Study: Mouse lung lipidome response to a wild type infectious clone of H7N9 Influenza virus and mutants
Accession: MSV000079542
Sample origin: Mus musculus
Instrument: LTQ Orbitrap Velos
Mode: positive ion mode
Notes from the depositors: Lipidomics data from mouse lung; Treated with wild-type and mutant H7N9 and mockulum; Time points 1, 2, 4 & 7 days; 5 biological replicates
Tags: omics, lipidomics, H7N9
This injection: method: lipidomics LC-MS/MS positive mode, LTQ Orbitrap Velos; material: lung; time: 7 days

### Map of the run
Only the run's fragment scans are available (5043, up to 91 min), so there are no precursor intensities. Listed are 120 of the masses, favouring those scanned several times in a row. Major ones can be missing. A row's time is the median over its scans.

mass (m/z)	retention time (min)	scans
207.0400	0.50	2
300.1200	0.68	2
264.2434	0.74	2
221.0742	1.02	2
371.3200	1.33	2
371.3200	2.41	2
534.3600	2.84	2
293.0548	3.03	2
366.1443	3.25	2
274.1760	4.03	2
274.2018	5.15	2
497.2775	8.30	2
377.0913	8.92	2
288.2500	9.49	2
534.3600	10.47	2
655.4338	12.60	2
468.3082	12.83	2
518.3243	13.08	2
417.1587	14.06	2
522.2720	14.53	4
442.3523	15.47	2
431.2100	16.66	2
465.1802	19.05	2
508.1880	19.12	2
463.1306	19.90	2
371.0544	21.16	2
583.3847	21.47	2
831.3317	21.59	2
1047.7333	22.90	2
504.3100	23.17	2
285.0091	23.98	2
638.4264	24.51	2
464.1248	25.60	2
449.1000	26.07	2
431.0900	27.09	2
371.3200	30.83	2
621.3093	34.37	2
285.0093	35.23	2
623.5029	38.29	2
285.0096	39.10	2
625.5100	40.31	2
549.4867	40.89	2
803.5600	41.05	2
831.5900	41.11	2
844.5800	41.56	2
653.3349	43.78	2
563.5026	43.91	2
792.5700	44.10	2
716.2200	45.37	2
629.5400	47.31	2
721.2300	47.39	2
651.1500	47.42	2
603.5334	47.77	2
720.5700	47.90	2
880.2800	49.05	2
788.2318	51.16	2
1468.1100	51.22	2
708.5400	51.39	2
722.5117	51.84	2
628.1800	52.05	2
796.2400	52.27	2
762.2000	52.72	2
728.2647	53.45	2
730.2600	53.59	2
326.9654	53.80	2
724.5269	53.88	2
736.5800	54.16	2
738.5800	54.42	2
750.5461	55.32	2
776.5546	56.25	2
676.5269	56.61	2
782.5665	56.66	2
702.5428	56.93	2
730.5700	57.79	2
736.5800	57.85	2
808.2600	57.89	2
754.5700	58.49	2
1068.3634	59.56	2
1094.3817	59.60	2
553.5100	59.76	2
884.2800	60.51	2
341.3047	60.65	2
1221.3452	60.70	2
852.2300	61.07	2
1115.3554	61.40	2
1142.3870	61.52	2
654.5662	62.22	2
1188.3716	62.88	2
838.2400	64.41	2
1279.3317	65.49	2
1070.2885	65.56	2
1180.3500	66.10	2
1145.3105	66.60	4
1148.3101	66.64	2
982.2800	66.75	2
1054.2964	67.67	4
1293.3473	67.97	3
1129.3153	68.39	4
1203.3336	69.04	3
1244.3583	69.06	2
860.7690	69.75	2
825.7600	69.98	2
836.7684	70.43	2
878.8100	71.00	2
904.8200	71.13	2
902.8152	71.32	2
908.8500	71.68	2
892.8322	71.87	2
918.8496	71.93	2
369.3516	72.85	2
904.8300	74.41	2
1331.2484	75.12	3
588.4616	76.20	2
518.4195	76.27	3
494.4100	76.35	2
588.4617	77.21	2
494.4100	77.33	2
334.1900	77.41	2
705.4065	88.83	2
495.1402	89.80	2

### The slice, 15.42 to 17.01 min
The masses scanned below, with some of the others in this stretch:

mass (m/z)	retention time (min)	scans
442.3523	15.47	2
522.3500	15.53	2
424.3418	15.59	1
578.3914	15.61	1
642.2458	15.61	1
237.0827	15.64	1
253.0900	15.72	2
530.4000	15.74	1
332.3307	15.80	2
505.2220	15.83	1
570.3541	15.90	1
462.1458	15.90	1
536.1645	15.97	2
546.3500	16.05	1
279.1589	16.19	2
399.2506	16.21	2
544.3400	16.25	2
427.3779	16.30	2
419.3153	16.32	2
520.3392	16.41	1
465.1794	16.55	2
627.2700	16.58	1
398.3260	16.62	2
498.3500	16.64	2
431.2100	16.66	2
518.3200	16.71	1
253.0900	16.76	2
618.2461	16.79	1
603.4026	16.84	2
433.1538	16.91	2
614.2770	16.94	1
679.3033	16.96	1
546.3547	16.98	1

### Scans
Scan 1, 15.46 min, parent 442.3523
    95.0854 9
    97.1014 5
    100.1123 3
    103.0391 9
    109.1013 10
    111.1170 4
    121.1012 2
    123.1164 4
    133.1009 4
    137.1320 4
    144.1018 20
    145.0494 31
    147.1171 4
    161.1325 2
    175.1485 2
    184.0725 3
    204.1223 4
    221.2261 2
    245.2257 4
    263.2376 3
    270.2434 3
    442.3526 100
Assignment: Best ion formula, uncertain: C25H48NO5+.
Annotated peaks:
95.0854 C7H11+
97.1014 C7H13+
100.1123 C6H14N+
103.0391 C4H7O3+
109.1013 C8H13+
111.1170 C8H15+
121.1012 C9H13+
123.1164 C9H15+
133.1009 C10H13+
137.1320 C10H17+
144.1018 C7H14NO2+
145.0494 C6H9O4+
147.1171 C11H15+
161.1325 C12H17+
175.1485 C13H19+
204.1223 C9H18NO4+
221.2261 C16H29+
263.2376 C18H31O+ (C7H17NO4 lost)
270.2434 C16H32NO2+ (C9H16O3 lost)
442.3526 C25H48NO5+ precursor

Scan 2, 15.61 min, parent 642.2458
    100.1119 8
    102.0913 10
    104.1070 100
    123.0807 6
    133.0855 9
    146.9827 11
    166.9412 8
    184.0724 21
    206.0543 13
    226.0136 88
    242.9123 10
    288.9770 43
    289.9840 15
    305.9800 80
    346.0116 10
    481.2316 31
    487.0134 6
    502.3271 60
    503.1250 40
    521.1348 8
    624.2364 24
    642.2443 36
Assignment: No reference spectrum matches. No formula scored well. Precursor loses H2O to 624.2364. Small ions: 123.0807 C8H11O+, 104.1070 C5H14NO+, 102.0913 C5H12NO+, 100.1119 C6H14N+. Commonly read as 104.1070 (choline), though other structures fit.

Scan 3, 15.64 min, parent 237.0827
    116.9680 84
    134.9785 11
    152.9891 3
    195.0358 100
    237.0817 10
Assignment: Reads as inorganic or metal-containing ion.

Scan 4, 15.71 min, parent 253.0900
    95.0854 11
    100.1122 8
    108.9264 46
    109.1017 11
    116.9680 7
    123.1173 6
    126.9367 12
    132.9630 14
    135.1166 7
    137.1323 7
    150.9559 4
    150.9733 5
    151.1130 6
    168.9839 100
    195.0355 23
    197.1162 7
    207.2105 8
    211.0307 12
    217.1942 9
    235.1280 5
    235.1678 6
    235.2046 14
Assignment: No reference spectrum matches. No formula scored well. Small ions: 135.1166 C10H15+, 123.1173 C9H15+, 109.1017 C8H13+, 95.0854 C7H11+.

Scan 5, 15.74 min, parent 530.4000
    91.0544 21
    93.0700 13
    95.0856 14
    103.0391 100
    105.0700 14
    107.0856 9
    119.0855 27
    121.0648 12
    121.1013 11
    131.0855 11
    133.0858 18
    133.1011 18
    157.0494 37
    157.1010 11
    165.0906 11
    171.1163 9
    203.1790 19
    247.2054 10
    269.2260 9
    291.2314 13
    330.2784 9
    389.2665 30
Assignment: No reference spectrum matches. No formula scored well. Small ions: 171.1163 C13H15+, 157.1010 C12H13+, 133.1011 C10H13+, 131.0855 C10H11+, 121.1013 C9H13+, 121.0648 C8H9O+, 119.0855 C9H11+, 107.0856 C8H11+, 105.0700 C8H9+, 103.0391 C4H7O3+, 95.0856 C7H11+, 93.0700 C7H9+, 91.0544 C7H7+. Commonly read as 91.0544 (benzyl or tropylium), though other structures fit.

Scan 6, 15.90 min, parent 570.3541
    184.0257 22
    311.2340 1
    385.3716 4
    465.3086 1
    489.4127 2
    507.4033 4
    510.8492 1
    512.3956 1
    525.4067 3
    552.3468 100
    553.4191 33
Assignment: Likely the lipid LPC 22:5 (C30H52NO7P, [M+H]+). A better scan would help confirm this.
Annotated peaks:
552.3468 C30H51NO6P+ (H2O lost)

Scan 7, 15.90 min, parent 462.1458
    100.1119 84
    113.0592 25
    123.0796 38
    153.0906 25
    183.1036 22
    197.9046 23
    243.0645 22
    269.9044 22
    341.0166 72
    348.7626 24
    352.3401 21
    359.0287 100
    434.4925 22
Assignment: Reads as siloxane background ion. A better scan would help confirm this.

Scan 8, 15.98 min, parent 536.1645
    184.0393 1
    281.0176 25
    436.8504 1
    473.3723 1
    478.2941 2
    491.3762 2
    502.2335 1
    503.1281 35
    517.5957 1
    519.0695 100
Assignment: Reads as siloxane background ion. A better scan would help confirm this.

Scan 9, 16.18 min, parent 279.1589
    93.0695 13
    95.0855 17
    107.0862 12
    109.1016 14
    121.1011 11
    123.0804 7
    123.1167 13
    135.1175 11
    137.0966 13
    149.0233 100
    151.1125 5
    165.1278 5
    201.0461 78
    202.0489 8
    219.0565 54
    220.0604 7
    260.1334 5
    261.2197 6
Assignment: C16H23O4+; most likely C16H22O4 as [M+H]+. No structure assigned. Likely class: Benzene and substituted derivatives.
Annotated peaks:
93.0695 C7H9+ (C9H14O4 lost)
95.0855 C7H11+ (C9H12O4 lost)
107.0862 C8H11+ (C8H12O4 lost)
109.1016 C8H13+ (C8H10O4 lost)
121.1011 C9H13+ (C7H10O4 lost)
123.0804 C8H11O+ (C8H12O3 lost)
123.1167 C9H15+ (C7H8O4 lost)
135.1175 C10H15+ (C6H8O4 lost)
137.0966 C9H13O+ (C7H10O3 lost)
149.0233 C8H5O3+ (C8H18O lost)
151.1125 C10H15O+ (C6H8O3 lost)
165.1278 C11H17O+ (C5H6O3 lost)

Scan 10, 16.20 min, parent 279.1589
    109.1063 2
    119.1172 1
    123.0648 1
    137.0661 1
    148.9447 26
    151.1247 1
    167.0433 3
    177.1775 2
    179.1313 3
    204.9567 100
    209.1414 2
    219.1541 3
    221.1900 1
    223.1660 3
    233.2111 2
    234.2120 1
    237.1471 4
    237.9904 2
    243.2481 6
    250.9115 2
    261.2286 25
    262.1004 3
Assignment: Composition C16H23O4+; not identified further. A better scan would help confirm this. Much of the strong signal is not assigned to this ion.

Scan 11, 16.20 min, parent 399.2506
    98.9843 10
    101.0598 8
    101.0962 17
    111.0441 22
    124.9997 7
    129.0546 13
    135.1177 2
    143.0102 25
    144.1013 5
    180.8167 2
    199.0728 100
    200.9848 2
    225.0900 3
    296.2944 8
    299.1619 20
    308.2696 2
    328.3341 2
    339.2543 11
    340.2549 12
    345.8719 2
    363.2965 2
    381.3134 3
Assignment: Likely Tri(butoxyethyl)phosphate, CCCCOCCOP(=O)(OCCOCCCC)OCCOCCCC or a close isomer (C18H39O7P, [M+H]+). Likely class: Organic phosphoric acids and derivatives.
Annotated peaks:
98.9843 H4O4P+
101.0598 C5H9O2+
101.0962 C6H13O+
111.0441 C6H7O2+
124.9997 C2H6O4P+
129.0546 C6H9O3+
143.0102 C2H8O5P+
199.0728 C6H16O5P+
299.1619 C12H28O6P+ (C6H12O lost)
Possible structures for C18H39O7P [M+H]+ (probability):
Tri(butoxyethyl)phosphate, CCCCOCCOP(=O)(OCCOCCCC)OCCOCCCC 44%
other 56%

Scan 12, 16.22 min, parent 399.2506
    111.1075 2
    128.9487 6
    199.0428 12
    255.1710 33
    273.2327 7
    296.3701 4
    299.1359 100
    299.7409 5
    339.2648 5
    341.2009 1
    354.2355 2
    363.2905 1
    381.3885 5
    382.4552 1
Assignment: Composition C18H40O7P+; not identified further. A better scan would help confirm this. Much of the strong signal is not assigned to this ion.

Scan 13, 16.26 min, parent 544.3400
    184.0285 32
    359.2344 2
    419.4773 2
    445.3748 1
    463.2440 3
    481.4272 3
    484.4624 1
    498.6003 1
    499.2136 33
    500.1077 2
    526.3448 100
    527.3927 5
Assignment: Composition C28H51NO7P+; not identified further. A better scan would help confirm this. Much of the strong signal is not assigned to this ion.

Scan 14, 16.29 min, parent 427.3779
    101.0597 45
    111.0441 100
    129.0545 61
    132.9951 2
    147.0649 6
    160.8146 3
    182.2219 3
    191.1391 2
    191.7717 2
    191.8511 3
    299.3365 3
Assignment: C26H51O4+; most likely C26H50O4 as [M+H]+. No structure assigned.
Annotated peaks:
101.0597 C5H9O2+
111.0441 C6H7O2+
129.0545 C6H9O3+
147.0649 C6H11O4+
Possible structures for C26H50O4 [M+H]+ (probability):
bis(8-methylnonyl) hexanedioate, CC(C)CCCCCCCOC(=O)CCCCC(=O)OCCCCCCCC(C)C 21%
didecyl hexanedioate, CCCCCCCCCCOC(=O)CCCCC(=O)OCCCCCCCCCC 8%
bis(5-methyl-2-propan-2-ylhexyl) hexanedioate, CC(C)CCC(COC(=O)CCCCC(=O)OCC(CCC(C)C)C(C)C)C(C)C 3%
other 68%

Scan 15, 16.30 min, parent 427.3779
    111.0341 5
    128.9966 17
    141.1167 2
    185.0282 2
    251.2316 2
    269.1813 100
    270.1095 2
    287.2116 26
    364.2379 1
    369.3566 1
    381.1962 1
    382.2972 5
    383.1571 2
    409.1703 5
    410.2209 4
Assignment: Composition C26H51O4+; not identified further. A better scan would help confirm this. Much of the strong signal is not assigned to this ion.

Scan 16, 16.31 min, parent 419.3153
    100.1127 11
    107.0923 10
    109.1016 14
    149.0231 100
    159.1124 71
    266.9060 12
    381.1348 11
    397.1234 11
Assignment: Best ion formula, uncertain: C26H43O4+.

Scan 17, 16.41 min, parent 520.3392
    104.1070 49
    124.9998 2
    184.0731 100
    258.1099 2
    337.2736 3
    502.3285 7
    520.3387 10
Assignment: Level 3: LPC 18:2 | C26H50NO7P | [M+H]+. Double-bond position and branching are not determined.
Annotated peaks:
104.1070 C5H14NO+
184.0731 C5H15NO4P+
502.3285 C26H49NO6P+ (H2O lost)
520.3387 C26H51NO7P+ precursor

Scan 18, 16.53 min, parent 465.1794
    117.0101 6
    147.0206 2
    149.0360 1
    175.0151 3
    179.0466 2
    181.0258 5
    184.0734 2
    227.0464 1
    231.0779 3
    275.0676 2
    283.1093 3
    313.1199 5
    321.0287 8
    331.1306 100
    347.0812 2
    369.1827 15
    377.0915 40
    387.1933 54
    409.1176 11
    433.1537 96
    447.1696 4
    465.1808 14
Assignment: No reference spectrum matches. Ranked ion formulas (unconfirmed): C20H35O8P2+ 0.60. If right, neutral C20H34O8P2, [M+H]+. Assuming C20H35O8P2+: peaks explained: 447.1696 C20H33O7P2+, 433.1537 C19H31O7P2+, 409.1176 C16H27O8P2+, 377.0915 C15H23O7P2+, 369.1827 C19H30O5P+, 321.0287 C11H15O7P2+, 313.1199 C15H22O5P+, 181.0258 C5H10O5P+. Precursor loses CH4O to 433.1537, C4H8 to 409.1176.

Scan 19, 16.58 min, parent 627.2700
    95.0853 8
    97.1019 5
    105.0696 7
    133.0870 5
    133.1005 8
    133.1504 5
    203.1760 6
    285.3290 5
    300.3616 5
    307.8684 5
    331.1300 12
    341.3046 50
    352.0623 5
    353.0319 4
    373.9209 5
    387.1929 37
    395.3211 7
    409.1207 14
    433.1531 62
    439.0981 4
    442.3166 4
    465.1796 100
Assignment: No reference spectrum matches. No formula scored well. Small ions: 133.1005 C10H13+, 105.0696 C8H9+, 97.1019 C7H13+, 95.0853 C7H11+.

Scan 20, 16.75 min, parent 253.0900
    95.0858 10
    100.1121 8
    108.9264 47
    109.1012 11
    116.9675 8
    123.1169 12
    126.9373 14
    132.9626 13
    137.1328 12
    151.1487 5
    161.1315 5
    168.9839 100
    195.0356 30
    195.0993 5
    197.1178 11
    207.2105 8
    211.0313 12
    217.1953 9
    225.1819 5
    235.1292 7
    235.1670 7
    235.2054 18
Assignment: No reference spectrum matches. No formula scored well. Small ions: 123.1169 C9H15+, 109.1012 C8H13+, 95.0858 C7H11+.

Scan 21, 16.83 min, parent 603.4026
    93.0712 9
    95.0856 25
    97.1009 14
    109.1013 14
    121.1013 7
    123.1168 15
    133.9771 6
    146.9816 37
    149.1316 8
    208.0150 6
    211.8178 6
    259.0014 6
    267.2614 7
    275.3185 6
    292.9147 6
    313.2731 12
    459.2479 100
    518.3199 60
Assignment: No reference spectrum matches. No formula scored well. Small ions: 123.1168 C9H15+, 121.1013 C9H13+, 109.1013 C8H13+, 97.1009 C7H13+, 95.0856 C7H11+.

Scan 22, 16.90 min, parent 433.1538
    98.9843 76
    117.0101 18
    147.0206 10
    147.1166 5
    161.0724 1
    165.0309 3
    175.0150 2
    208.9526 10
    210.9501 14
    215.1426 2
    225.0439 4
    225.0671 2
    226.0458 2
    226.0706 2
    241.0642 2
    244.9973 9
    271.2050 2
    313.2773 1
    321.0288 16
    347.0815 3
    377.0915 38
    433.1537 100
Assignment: Best ion formula, uncertain: C19H31O7P2+.
Annotated peaks:
98.9843 H4O4P+
147.0206 C5H8O3P+
147.1166 C11H15+
225.0439 C7H15O4P2+
244.9973 C5H11O7P2+ (C14H20 lost)
321.0288 C11H15O7P2+ (C8H16 lost)
347.0815 C14H21O6P2+ (C5H10O lost)
377.0915 C15H23O7P2+ (C4H8 lost)
433.1537 C19H31O7P2+ precursor
Possible structures for C19H30O7P2 [M+H]+ (probability):
CC(C)(C)c1ccc(OP2(=O)OCC3(COP(=O)(O)C3)CO2)c(C(C)(C)C)c1 (in silico) 13%
other 87%

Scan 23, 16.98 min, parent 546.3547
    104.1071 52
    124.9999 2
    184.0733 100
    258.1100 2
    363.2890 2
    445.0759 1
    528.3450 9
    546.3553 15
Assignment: Lipid: LPC 20:3 (C28H52NO7P, [M+H]+).
Annotated peaks:
104.1071 C5H14NO+
184.0733 C5H15NO4P+
528.3450 C28H51NO6P+ (H2O lost)
546.3553 C28H53NO7P+ precursor

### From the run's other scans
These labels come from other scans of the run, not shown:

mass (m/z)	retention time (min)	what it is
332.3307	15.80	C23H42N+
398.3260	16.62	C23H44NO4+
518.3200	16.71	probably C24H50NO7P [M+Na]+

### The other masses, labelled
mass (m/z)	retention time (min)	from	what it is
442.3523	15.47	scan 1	tentatively C25H48NO5+
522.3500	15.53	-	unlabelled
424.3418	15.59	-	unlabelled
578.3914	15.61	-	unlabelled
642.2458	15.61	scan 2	unlabelled
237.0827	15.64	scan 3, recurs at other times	probably an inorganic or metal-containing ion (perhaps background, or a peak's tail)
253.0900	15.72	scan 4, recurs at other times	unlabelled (perhaps background, or a peak's tail)
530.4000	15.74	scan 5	unlabelled
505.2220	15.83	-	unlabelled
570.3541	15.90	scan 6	likely LPC 22:5, C30H52NO7P [M+H]+
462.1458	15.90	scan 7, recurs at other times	probably a siloxane background ion (perhaps background, or a peak's tail)
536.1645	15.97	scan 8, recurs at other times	probably a siloxane background ion (perhaps background, or a peak's tail)
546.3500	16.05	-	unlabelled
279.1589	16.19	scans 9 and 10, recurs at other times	probably C16H22O4 [M+H]+ (perhaps background, or a peak's tail)
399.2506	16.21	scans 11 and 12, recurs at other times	likely Tri(butoxyethyl)phosphate or an isomer, C18H39O7P [M+H]+, usually a lab contaminant (perhaps background, or a peak's tail)
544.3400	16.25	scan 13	probably C28H51NO7P+ (the spectrum may be mixed)
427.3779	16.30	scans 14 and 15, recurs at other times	probably C26H50O4 [M+H]+ (perhaps background, or a peak's tail)
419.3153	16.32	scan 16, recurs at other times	tentatively C26H43O4+ (perhaps background, or a peak's tail)
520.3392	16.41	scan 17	LPC 18:2, C26H50NO7P [M+H]+
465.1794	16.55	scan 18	unlabelled
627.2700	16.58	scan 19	unlabelled
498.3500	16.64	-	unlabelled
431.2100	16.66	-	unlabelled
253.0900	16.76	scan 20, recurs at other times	unlabelled (perhaps background, or a peak's tail)
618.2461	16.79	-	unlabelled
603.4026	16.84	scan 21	unlabelled
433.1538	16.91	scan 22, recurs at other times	tentatively C19H31O7P2+ (perhaps background, or a peak's tail)
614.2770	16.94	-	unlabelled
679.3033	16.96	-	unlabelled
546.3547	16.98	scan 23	LPC 20:3, C28H52NO7P [M+H]+